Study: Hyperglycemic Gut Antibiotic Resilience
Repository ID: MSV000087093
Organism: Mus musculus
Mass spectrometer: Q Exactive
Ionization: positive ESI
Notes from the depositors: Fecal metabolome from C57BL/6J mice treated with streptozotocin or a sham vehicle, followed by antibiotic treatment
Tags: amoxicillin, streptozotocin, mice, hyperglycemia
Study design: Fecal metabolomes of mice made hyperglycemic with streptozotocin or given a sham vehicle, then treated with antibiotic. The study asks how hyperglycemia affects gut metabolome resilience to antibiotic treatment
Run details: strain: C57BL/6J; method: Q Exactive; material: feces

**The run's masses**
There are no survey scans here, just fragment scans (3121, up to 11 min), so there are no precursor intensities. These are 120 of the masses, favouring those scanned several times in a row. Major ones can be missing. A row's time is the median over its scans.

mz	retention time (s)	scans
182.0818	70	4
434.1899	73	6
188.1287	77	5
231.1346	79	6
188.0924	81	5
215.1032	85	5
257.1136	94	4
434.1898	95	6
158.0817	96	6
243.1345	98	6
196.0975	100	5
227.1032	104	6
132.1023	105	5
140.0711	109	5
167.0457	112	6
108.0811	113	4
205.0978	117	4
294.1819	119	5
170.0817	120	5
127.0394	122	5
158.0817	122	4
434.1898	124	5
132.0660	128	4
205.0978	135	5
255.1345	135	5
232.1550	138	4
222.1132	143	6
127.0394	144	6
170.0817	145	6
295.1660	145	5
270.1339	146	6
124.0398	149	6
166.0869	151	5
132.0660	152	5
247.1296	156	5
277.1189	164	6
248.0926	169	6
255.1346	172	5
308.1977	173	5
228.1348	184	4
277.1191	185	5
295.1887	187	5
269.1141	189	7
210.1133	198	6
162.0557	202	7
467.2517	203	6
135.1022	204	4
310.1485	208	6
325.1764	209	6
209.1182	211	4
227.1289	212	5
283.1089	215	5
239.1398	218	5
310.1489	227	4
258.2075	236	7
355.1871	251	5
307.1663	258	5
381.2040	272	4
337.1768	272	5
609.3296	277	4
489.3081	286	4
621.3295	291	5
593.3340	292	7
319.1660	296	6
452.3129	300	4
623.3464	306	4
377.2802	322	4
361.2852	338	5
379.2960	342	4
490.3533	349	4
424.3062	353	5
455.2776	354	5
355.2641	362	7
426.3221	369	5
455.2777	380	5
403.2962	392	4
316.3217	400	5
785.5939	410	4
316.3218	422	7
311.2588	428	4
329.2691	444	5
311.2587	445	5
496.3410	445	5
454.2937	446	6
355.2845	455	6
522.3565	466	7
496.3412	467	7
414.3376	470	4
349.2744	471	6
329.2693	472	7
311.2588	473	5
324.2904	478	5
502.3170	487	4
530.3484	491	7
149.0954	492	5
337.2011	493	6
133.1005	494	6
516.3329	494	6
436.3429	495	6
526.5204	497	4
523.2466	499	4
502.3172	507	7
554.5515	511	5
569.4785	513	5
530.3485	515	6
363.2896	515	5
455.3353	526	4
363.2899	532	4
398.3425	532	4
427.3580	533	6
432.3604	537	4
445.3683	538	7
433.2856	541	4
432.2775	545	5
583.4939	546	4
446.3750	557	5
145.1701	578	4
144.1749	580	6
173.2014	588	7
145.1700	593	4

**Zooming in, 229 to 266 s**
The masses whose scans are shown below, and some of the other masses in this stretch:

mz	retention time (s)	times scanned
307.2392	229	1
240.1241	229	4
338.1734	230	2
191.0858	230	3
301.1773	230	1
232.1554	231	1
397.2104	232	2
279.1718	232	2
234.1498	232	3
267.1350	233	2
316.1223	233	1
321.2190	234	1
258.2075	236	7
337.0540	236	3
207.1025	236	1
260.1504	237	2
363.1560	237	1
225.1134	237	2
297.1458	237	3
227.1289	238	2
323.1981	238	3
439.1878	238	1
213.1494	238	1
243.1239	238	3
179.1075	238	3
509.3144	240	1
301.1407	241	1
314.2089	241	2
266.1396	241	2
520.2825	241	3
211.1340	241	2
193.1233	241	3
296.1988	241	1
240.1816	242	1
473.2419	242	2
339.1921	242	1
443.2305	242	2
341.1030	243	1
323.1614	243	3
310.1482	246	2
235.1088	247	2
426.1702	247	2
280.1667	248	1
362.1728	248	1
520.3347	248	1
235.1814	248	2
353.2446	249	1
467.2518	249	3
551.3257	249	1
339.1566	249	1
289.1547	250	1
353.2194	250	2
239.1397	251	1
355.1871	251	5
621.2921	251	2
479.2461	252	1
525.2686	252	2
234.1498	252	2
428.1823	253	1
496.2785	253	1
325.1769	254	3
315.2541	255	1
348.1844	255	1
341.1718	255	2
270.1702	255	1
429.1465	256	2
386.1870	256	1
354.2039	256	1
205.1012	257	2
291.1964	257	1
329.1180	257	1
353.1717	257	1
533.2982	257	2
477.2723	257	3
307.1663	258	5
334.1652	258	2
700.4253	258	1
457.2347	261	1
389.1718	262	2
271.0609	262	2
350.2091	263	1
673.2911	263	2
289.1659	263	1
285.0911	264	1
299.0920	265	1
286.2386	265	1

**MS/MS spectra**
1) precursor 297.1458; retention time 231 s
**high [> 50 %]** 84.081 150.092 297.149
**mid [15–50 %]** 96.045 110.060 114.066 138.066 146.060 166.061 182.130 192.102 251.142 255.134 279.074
Neutral losses: C2H2O to 255.134. By mass alone: 150.092 C9H12NO+, 138.066 C6H8N3O+, 114.066 C4H8N3O+, 110.060 C6H8NO+, 96.045 C5H6NO+, 84.081 C5H10N+. Commonly read as 84.081 (lysine or pipecolate immonium), though other structures fit.

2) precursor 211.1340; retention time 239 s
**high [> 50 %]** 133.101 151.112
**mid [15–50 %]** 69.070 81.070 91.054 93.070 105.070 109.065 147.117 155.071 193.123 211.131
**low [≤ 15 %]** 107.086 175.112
Jasmonic acid, C12H18O3, [M+H]+, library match (level 2). SMILES CCC=CCC1C(=O)CCC1CC(=O)O.
Peaks:
  211.131 precursor
  193.123 C12H17O2+
  175.112 C12H15O+
  155.071 C8H11O3+ from *CC1C(=O)CCC1CC(=O)O
  151.112 C10H15O+ from *C1CCC(=O)C1CC=CCC
  147.117 C11H15+
  133.101 C10H13+
  109.065 C7H9O+
  107.086 C8H11+
  105.070 C8H9+
  93.070 C7H9+
  91.054 C7H7+
  81.070 C6H9+
  69.070 C5H9+ from *CC=CCC

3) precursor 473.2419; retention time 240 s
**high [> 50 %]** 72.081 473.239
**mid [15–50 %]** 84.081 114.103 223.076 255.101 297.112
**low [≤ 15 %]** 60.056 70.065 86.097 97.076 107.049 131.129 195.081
Ion C24H33N4O6+, likely [M+H]+ of C24H32N4O6; structure open. A better scan would help confirm this. Estimated probability 0.77.
Peaks:
  473.239 precursor
  297.112 C18H17O4+
  255.101 C16H15O3+
  223.076 C15H11O2+
  195.081 C14H11O+
  131.129 C5H15N4+
  114.103 C5H12N3+
  107.049 C7H7O+
  97.076 C5H9N2+
  86.097 C5H12N+
  84.081 C5H10N+
  72.081 C4H10N+
  70.065 C4H8N+

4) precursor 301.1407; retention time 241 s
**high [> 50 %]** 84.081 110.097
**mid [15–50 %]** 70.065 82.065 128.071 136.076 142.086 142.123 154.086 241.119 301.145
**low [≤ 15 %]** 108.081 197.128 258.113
Neutral losses: C2H4O2 to 241.119. By mass alone: 154.086 C8H12NO2+, 142.123 C8H16NO+, 142.086 C7H12NO2+, 136.076 C8H10NO+, 128.071 C6H10NO2+, 110.097 C7H12N+, 108.081 C7H10N+, 84.081 C5H10N+, 82.065 C5H8N+, 70.065 C4H8N+. Commonly read as 136.076 (tyrosine immonium), 84.081 (lysine or pipecolate immonium), 70.065 (proline immonium), though other structures fit. Formula candidates: C13H21N2O6+, score 0.21.

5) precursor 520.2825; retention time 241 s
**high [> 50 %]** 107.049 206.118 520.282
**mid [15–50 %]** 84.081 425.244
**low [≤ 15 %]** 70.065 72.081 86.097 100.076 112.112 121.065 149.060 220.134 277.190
By mass alone: 121.065 C8H9O+, 112.112 C7H14N+, 107.049 C7H7O+, 100.076 C5H10NO+, 86.097 C5H12N+, 84.081 C5H10N+, 72.081 C4H10N+, 70.065 C4H8N+. Commonly read as 84.081 (lysine or pipecolate immonium), though other structures fit.

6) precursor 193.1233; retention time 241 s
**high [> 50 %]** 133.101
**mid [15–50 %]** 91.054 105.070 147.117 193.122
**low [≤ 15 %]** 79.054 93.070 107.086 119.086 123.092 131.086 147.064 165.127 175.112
Elutes with scan 2, and the two masses fit one molecule, C12H18O3, as [M+H]+ there and [M+H-H2O]+ here. [M+H-H2O]+ of C12H18O3, probably Jasmonic acid, CCC=CCC1C(=O)CCC1CC(=O)O. Estimated probability 0.76.
Peaks:
  193.122 precursor
  175.112 C12H15O+
  165.127 C11H17O+
  147.117 C11H15+
  133.101 C10H13+
  131.086 C10H11+
  119.086 C9H11+
  107.086 C8H11+
  105.070 C8H9+
  93.070 C7H9+
  91.054 C7H7+
  79.054 C6H7+
Chance of each structure for C12H18O3 [M+H-H2O]+:
  Jasmonic acid, CCC=CCC1C(=O)CCC1CC(=O)O 76%
  something else 24%

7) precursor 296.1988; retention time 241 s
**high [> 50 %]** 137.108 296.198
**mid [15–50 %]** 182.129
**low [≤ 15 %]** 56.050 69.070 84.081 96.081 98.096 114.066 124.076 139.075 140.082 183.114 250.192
Ion C15H26N3O3+, likely [M+H]+ of C15H25N3O3; structure open. Estimated probability 0.76.
Peaks:
  296.198 precursor
  250.192 C14H24N3O+
  183.114 C9H15N2O2+
  182.129 C9H16N3O+
  140.082 C6H10N3O+
  139.075 C8H11O2+
  137.108 C8H13N2+
  124.076 C7H10NO+
  114.066 C4H8N3O+
  98.096 C6H12N+
  96.081 C6H10N+
  84.081 C5H10N+
  69.070 C5H9+
  56.050 C3H6N+

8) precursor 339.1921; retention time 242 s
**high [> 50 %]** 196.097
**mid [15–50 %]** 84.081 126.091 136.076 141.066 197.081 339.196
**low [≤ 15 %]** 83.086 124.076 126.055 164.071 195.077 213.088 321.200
Best ion formula, uncertain: C17H27N2O5+. Estimated probability 0.69.
Peaks:
  339.196 precursor
  213.088 C9H13N2O4+
  197.081 C10H13O4+
  196.097 C10H14NO3+
  195.077 C9H11N2O3+
  164.071 C9H10NO2+
  141.066 C6H9N2O2+
  136.076 C8H10NO+
  126.091 C7H12NO+
  126.055 C6H8NO2+
  124.076 C7H10NO+
  84.081 C5H10N+
  83.086 C6H11+

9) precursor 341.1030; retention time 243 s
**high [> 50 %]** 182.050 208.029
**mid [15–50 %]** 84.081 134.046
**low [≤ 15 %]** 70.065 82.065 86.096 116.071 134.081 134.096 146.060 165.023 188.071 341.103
By mass alone: 134.096 C9H12N+, 134.081 C5H12NO3+, 134.046 C5H4N5+, 116.071 C5H10NO2+, 86.096 C5H12N+, 84.081 C5H10N+, 82.065 C5H8N+, 70.065 C4H8N+. Commonly read as 84.081 (lysine or pipecolate immonium), though other structures fit. Formula candidates: C12H17N6O4S+, score 0.35.

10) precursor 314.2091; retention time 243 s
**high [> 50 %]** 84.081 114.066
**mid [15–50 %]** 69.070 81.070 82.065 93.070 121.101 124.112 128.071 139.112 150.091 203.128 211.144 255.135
Best ion formula, uncertain: C15H28N3O4+. A better scan would help confirm this. Estimated probability 0.68.
Peaks:
  255.135 C12H19N2O4+
  211.144 C11H19N2O2+
  203.128 C10H19O4+
  150.091 C9H12NO+
  139.112 C9H15O+
  128.071 C6H10NO2+
  124.112 C8H14N+
  121.101 C9H13+
  114.066 C4H8N3O+
  93.070 C7H9+
  84.081 C5H10N+
  82.065 C5H8N+
  81.070 C6H9+
  69.070 C5H9+
Chance of each structure for C15H27N3O4 [M+H]+:
  CC(C)=CCCC(C(=O)O)C1CN(CC(O)CCO)C(=N)N1 28%
  something else 72%

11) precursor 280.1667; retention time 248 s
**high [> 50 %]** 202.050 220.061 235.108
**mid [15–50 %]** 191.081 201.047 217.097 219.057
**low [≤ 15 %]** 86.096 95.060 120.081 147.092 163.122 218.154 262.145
Ion formula C14H22N3O3+; adduct and structure open. A better scan would help confirm this.

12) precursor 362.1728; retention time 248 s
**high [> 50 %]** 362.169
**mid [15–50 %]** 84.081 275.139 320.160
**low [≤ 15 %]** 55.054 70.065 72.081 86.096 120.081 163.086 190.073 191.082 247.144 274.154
Best ion formula, uncertain: C18H24N3O5+. A better scan would help confirm this. Estimated probability 0.79.
Peaks:
  362.169 precursor
  320.160 C16H22N3O4+
  275.139 C15H19N2O3+
  247.144 C14H19N2O2+
  191.082 C10H11N2O2+
  163.086 C9H11N2O+
  120.081 C8H10N+
  86.096 C5H12N+
  84.081 C5H10N+
  72.081 C4H10N+
  70.065 C4H8N+
  55.054 C4H7+

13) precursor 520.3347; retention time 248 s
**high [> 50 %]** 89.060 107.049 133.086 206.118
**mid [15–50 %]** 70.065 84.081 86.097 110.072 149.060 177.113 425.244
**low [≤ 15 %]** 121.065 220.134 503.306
Ion formula C22H50NO12+; adduct and structure open. Estimated probability 0.95. Likely class: Organooxygen compounds. A better scan would help confirm this.
Peaks:
  503.306 C22H47O12+
  220.134 C13H18NO2+
  206.118 C12H16NO2+
  177.113 C8H17O4+
  149.060 C9H9O2+
  133.086 C6H13O3+
  121.065 C8H9O+
  107.049 C7H7O+
  89.060 C4H9O2+

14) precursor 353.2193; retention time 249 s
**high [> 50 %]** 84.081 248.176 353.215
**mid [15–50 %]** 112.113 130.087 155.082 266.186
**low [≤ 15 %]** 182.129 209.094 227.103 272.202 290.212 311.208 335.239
Neutral losses: C2H2O to 311.208. Formula candidates: C17H29N4O4+, score 0.78. If right, neutral C17H28N4O4, [M+H]+. Assuming C17H29N4O4+: fragments: 311.208 C15H27N4O3+, 266.186 C14H24N3O2+, 248.176 C14H22N3O+, 227.103 C10H15N2O4+, 182.129 C9H16N3O+, 155.082 C7H11N2O2+, 130.087 C6H12NO2+, 112.113 C7H14N+, 84.081 C5H10N+.

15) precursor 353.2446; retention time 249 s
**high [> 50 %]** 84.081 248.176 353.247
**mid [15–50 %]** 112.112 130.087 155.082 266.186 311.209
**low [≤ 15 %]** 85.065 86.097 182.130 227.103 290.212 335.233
By mass alone: 155.082 C7H11N2O2+, 130.087 C6H12NO2+, 112.112 C7H14N+, 86.097 C5H12N+, 85.065 C5H9O+, 84.081 C5H10N+. Commonly read as 84.081 (lysine or pipecolate immonium), though other structures fit.

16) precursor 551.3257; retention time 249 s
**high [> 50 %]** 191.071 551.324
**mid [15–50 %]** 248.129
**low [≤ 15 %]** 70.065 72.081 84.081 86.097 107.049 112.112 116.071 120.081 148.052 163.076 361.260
By mass alone: 112.112 C7H14N+, 107.049 C7H7O+, 86.097 C5H12N+, 84.081 C5H10N+, 72.081 C4H10N+, 70.065 C4H8N+. Commonly read as 84.081 (lysine or pipecolate immonium), though other structures fit.

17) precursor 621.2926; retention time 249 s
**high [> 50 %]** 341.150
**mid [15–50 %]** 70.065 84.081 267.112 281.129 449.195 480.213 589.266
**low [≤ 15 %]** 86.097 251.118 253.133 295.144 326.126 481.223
Neutral losses: CH4O to 589.266. By mass alone: 86.097 C5H12N+, 84.081 C5H10N+, 70.065 C4H8N+. Commonly read as 84.081 (lysine or pipecolate immonium), 70.065 (proline immonium), though other structures fit.

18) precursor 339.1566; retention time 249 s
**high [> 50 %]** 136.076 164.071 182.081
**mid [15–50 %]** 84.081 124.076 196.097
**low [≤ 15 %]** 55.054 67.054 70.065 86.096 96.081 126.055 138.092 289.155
Neutral losses: C8H13NO5 to 136.076. Formula candidates: C16H23N2O6+, score 0.72. If right, neutral C16H22N2O6, [M+H]+. Assuming C16H23N2O6+: assigned product ions: 196.097 C10H14NO3+, 182.081 C9H12NO3+, 164.071 C9H10NO2+, 138.092 C8H12NO+, 136.076 C8H10NO+, 126.055 C6H8NO2+, 124.076 C7H10NO+, 96.081 C6H10N+, 86.096 C5H12N+, 84.081 C5H10N+, 70.065 C4H8N+, 67.054 C5H7+, 55.054 C4H7+.

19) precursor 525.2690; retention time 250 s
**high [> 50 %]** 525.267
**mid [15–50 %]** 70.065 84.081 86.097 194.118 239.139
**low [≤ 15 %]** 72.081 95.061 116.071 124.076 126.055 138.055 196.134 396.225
Neutral losses: C5H7NO3 to 396.225. By mass alone: 126.055 C6H8NO2+, 124.076 C7H10NO+, 116.071 C5H10NO2+, 95.061 C5H7N2+, 86.097 C5H12N+, 84.081 C5H10N+, 72.081 C4H10N+, 70.065 C4H8N+. Commonly read as 84.081 (lysine or pipecolate immonium), 70.065 (proline immonium), though other structures fit.

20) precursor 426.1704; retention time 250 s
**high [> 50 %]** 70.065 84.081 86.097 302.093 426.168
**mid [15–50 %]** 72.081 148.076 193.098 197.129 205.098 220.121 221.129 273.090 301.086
Formula candidates: C19H28N3O6S+, score 0.50. If right, neutral C19H27N3O6S, [M+H]+. Assuming C19H28N3O6S+: assigned product ions: 301.086 C12H17N2O5S+, 273.090 C11H17N2O4S+, 221.129 C12H17N2O2+, 205.098 C11H13N2O2+, 197.129 C10H17N2O2+, 193.098 C10H13N2O2+, 148.076 C9H10NO+, 86.097 C5H12N+, 84.081 C5H10N+, 72.081 C4H10N+, 70.065 C4H8N+.

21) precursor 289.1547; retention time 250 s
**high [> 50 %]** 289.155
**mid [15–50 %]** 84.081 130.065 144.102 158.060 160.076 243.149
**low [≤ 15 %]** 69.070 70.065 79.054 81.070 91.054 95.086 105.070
Ion C16H21N2O3+, likely [M+H]+ of C16H20N2O3; structure open. Estimated probability 0.84.
Peaks:
  289.155 precursor
  243.149 C15H19N2O+
  160.076 C10H10NO+
  158.060 C10H8NO+
  144.102 C7H14NO2+
  130.065 C9H8N+
  105.070 C8H9+
  95.086 C7H11+
  91.054 C7H7+
  84.081 C5H10N+
  81.070 C6H9+
  79.054 C6H7+
  70.065 C4H8N+
  69.070 C5H9+

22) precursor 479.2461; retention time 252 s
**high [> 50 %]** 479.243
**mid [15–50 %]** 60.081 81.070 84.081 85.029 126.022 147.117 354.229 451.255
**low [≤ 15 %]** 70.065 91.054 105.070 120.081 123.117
By mass alone: 147.117 C11H15+, 123.117 C9H15+, 120.081 C8H10N+, 105.070 C8H9+, 91.054 C7H7+, 85.029 C4H5O2+, 84.081 C5H10N+, 81.070 C6H9+, 70.065 C4H8N+, 60.081 C3H10N+. Commonly read as 120.081 (phenylalanine immonium), 91.054 (benzyl or tropylium), 85.029 (the acylcarnitine marker), though other structures fit.

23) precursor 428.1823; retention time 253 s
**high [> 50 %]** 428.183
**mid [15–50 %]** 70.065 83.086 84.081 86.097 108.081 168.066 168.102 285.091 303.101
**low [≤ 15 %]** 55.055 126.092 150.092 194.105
Formula candidates: C22H26N3O6+, score 0.75. If right, neutral C22H25N3O6, [M+H]+. Assuming C22H26N3O6+: fragment formulas: 303.101 C20H15O3+, 285.091 C20H13O2+, 168.102 C9H14NO2+, 168.066 C8H10NO3+, 150.092 C9H12NO+, 126.092 C7H12NO+, 108.081 C7H10N+, 86.097 C5H12N+, 84.081 C5H10N+, 83.086 C6H11+, 70.065 C4H8N+, 55.055 C4H7+.

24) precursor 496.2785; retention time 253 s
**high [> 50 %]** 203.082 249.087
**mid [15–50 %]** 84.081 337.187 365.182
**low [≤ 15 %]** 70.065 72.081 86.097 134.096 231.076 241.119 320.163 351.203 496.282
By mass alone: 134.096 C9H12N+, 86.097 C5H12N+, 84.081 C5H10N+, 72.081 C4H10N+, 70.065 C4H8N+. Commonly read as 84.081 (lysine or pipecolate immonium), though other structures fit.

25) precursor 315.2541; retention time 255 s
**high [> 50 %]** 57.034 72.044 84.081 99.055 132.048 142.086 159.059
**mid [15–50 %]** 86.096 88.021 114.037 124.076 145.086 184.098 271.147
By mass alone: 145.086 C7H13O3+, 99.055 C4H7N2O+, 86.096 C5H12N+, 84.081 C5H10N+, 72.044 C3H6NO+, 57.034 C3H5O+. Commonly read as 86.096 (leucine or isoleucine immonium), 84.081 (lysine or pipecolate immonium), though other structures fit.

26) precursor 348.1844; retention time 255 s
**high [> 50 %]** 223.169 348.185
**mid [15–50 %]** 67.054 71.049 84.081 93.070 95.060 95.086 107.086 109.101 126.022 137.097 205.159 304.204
Ion C16H30NO5S+, likely [M+H]+ of C16H29NO5S; structure open. Estimated probability 0.75.
Peaks:
  348.185 precursor
  223.169 C14H23O2+
  205.159 C14H21O+
  137.097 C9H13O+
  126.022 C2H8NO3S+
  109.101 C8H13+
  107.086 C8H11+
  95.086 C7H11+
  93.070 C7H9+
  84.081 C5H10N+
  71.049 C4H7O+
  67.054 C5H7+

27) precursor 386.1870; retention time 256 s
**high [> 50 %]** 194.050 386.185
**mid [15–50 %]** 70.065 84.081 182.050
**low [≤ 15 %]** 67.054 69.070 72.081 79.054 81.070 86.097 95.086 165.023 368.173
By mass alone: 95.086 C7H11+, 86.097 C5H12N+, 84.081 C5H10N+, 81.070 C6H9+, 79.054 C6H7+, 72.081 C4H10N+, 70.065 C4H8N+, 69.070 C5H9+, 67.054 C5H7+. Commonly read as 86.097 (leucine or isoleucine immonium), 84.081 (lysine or pipecolate immonium), 70.065 (proline immonium), though other structures fit.

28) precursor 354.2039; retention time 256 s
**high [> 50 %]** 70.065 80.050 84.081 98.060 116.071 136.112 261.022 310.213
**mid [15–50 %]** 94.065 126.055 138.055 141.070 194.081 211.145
Neutral losses: CO2 to 310.213. By mass alone: 141.070 C11H9+, 138.055 C7H8NO2+, 136.112 C9H14N+, 126.055 C6H8NO2+, 116.071 C5H10NO2+, 98.060 C5H8NO+, 94.065 C6H8N+, 84.081 C5H10N+, 80.050 C5H6N+, 70.065 C4H8N+. Commonly read as 84.081 (lysine or pipecolate immonium), 70.065 (proline immonium), though other structures fit.

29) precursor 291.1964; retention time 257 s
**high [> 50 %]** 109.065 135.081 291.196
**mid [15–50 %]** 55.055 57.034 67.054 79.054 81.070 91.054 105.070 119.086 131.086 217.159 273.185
Neutral losses: H2O to 273.185. By mass alone: 135.081 C9H11O+, 131.086 C10H11+, 119.086 C9H11+, 109.065 C7H9O+, 105.070 C8H9+, 91.054 C7H7+, 81.070 C6H9+, 79.054 C6H7+, 67.054 C5H7+, 57.034 C3H5O+, 55.055 C4H7+. Commonly read as 91.054 (benzyl or tropylium), though other structures fit.

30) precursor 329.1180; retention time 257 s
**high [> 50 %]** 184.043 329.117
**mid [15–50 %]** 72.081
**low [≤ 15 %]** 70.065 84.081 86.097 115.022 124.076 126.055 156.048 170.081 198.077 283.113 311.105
Ion C14H21N2O5S+, likely [M+H]+ of C14H20N2O5S; structure open. Estimated probability 0.73.
Peaks:
  329.117 precursor
  198.077 C9H12NO4+
  184.043 C8H10NO2S+
  170.081 C8H12NO3+
  156.048 C7H10NOS+
  126.055 C6H8NO2+
  124.076 C7H10NO+
  115.022 C5H7OS+
  86.097 C5H12N+
  84.081 C5H10N+
  72.081 C4H10N+
  70.065 C4H8N+

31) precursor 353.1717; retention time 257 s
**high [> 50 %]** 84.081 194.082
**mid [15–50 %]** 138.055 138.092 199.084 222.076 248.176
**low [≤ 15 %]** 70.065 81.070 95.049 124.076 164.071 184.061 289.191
Formula candidates: C17H25N2O6+, score 0.69. Assuming C17H25N2O6+: peaks explained: 222.076 C11H12NO4+, 194.082 C10H12NO3+, 184.061 C8H10NO4+, 164.071 C9H10NO2+, 138.092 C8H12NO+, 138.055 C7H8NO2+, 124.076 C7H10NO+, 95.049 C6H7O+, 84.081 C5H10N+, 81.070 C6H9+, 70.065 C4H8N+.

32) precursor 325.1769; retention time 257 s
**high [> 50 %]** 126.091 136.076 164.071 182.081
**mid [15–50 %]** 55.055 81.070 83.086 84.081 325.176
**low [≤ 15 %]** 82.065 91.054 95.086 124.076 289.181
Best ion formula, uncertain: C16H25N2O5+. This ion alone may not settle the call. Estimated probability 0.65.
Peaks:
  325.176 precursor
  182.081 C9H12NO3+
  164.071 C9H10NO2+
  136.076 C8H10NO+
  126.091 C7H12NO+
  124.076 C7H10NO+
  95.086 C7H11+
  91.054 C7H7+
  84.081 C5H10N+
  83.086 C6H11+
  82.065 C5H8N+
  81.070 C6H9+
  55.055 C4H7+

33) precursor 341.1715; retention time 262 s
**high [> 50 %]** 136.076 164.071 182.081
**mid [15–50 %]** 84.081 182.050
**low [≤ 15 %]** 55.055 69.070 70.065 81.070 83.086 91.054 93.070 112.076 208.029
Formula candidates: C16H25N2O6+, score 0.53. If right, neutral C16H24N2O6, [M+H]+. Assuming C16H25N2O6+: fragment formulas: 182.081 C9H12NO3+, 164.071 C9H10NO2+, 136.076 C8H10NO+, 112.076 C6H10NO+, 93.070 C7H9+, 91.054 C7H7+, 84.081 C5H10N+, 83.086 C6H11+, 81.070 C6H9+, 70.065 C4H8N+, 69.070 C5H9+, 55.055 C4H7+.

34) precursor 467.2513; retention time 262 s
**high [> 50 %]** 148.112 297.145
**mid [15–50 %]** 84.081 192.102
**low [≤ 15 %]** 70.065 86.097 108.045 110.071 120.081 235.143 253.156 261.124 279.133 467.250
Best ion formula, uncertain: C22H35N4O7+. Estimated probability 0.74. Likely class: Carboxylic acids and derivatives.
Peaks:
  467.250 precursor
  297.145 C14H21N2O5+
  279.133 C14H19N2O4+
  261.124 C14H17N2O3+
  253.156 C13H21N2O3+
  192.102 C11H14NO2+
  148.112 C10H14N+
  120.081 C8H10N+
  110.071 C5H8N3+
  108.045 C6H6NO+
  86.097 C5H12N+
  84.081 C5H10N+
  70.065 C4H8N+

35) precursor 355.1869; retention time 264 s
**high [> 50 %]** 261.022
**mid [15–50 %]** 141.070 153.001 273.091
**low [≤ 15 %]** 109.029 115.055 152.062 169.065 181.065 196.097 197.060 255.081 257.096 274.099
By mass alone: 141.070 C11H9+, 115.055 C9H7+, 109.029 C6H5O2+.

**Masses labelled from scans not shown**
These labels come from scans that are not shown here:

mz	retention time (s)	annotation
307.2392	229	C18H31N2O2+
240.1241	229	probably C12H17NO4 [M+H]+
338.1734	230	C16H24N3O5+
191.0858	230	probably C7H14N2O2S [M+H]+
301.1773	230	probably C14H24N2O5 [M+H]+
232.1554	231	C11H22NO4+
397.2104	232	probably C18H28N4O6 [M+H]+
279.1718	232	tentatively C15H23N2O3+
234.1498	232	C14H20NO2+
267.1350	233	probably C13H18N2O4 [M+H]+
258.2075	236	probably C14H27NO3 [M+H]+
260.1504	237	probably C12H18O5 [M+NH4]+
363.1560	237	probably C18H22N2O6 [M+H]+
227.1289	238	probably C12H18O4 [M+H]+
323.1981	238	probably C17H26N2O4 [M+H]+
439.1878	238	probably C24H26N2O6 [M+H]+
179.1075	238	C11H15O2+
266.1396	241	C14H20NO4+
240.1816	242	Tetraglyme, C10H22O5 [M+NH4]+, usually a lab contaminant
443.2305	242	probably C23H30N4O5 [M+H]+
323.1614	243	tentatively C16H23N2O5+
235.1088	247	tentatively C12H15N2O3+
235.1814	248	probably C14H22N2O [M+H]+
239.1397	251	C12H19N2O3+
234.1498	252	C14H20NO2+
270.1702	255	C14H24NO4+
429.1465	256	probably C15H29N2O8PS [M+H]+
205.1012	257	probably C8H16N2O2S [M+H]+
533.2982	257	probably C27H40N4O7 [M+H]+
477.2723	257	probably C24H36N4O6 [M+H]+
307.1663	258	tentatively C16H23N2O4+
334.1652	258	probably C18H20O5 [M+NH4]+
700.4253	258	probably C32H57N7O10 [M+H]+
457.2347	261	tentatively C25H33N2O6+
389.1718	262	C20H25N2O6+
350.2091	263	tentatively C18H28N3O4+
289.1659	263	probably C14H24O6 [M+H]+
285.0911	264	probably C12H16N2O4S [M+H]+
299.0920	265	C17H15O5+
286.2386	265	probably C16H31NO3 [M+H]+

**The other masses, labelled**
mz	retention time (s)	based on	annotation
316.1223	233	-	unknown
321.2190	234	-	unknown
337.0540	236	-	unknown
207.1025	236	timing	probably [M+H-2H2O]+ of the molecule that gives 260.1504 (C12H18O5)
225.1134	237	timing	probably [M+H-H2O]+ of the molecule that gives 260.1504 (C12H18O5)
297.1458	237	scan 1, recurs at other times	unknown (perhaps background, or a peak's tail)
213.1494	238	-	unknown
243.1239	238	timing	probably [M+H]+ of the molecule that gives 260.1504 (C12H18O5)
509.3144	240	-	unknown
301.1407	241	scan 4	unknown
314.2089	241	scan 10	tentatively C15H28N3O4+
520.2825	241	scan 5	unknown
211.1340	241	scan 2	putatively Jasmonic acid, C12H18O3 [M+H]+
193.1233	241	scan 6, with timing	probably [M+H-H2O]+ of the molecule that gives 211.1340 (putatively Jasmonic acid)
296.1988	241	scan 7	probably C15H25N3O3 [M+H]+
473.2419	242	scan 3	probably C24H32N4O6 [M+H]+
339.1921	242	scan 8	tentatively C17H27N2O5+
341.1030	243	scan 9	unknown
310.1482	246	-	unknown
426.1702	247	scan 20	unknown
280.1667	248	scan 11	probably C14H22N3O3+
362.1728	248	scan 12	tentatively C18H24N3O5+
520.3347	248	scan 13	probably C22H50NO12+
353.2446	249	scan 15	unknown
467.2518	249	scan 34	tentatively C22H35N4O7+
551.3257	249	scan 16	unknown
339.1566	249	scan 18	unknown
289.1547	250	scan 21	probably C16H20N2O3 [M+H]+
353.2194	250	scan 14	unknown
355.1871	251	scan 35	unknown
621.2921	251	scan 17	unknown
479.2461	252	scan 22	unknown
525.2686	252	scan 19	unknown
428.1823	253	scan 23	unknown
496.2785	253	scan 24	unknown
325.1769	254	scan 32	tentatively C16H25N2O5+
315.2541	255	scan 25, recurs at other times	unknown (perhaps background, or a peak's tail)
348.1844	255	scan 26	probably C16H29NO5S [M+H]+
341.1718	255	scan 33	unknown
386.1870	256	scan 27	unknown
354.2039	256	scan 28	unknown
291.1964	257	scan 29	unknown
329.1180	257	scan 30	probably C14H20N2O5S [M+H]+
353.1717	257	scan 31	unknown
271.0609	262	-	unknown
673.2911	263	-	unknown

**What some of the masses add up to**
- At 237 s, 4 masses probably come from one molecule, C12H18O5: 260.1504 [M+NH4]+, 243.1239 [M+H]+, 225.1134 [M+H-H2O]+ and 207.1025 [M+H-2H2O]+.
- At 241 s, 2 masses probably come from one molecule, putatively Jasmonic acid (C12H18O3): 211.1340 [M+H]+ and 193.1233 [M+H-H2O]+.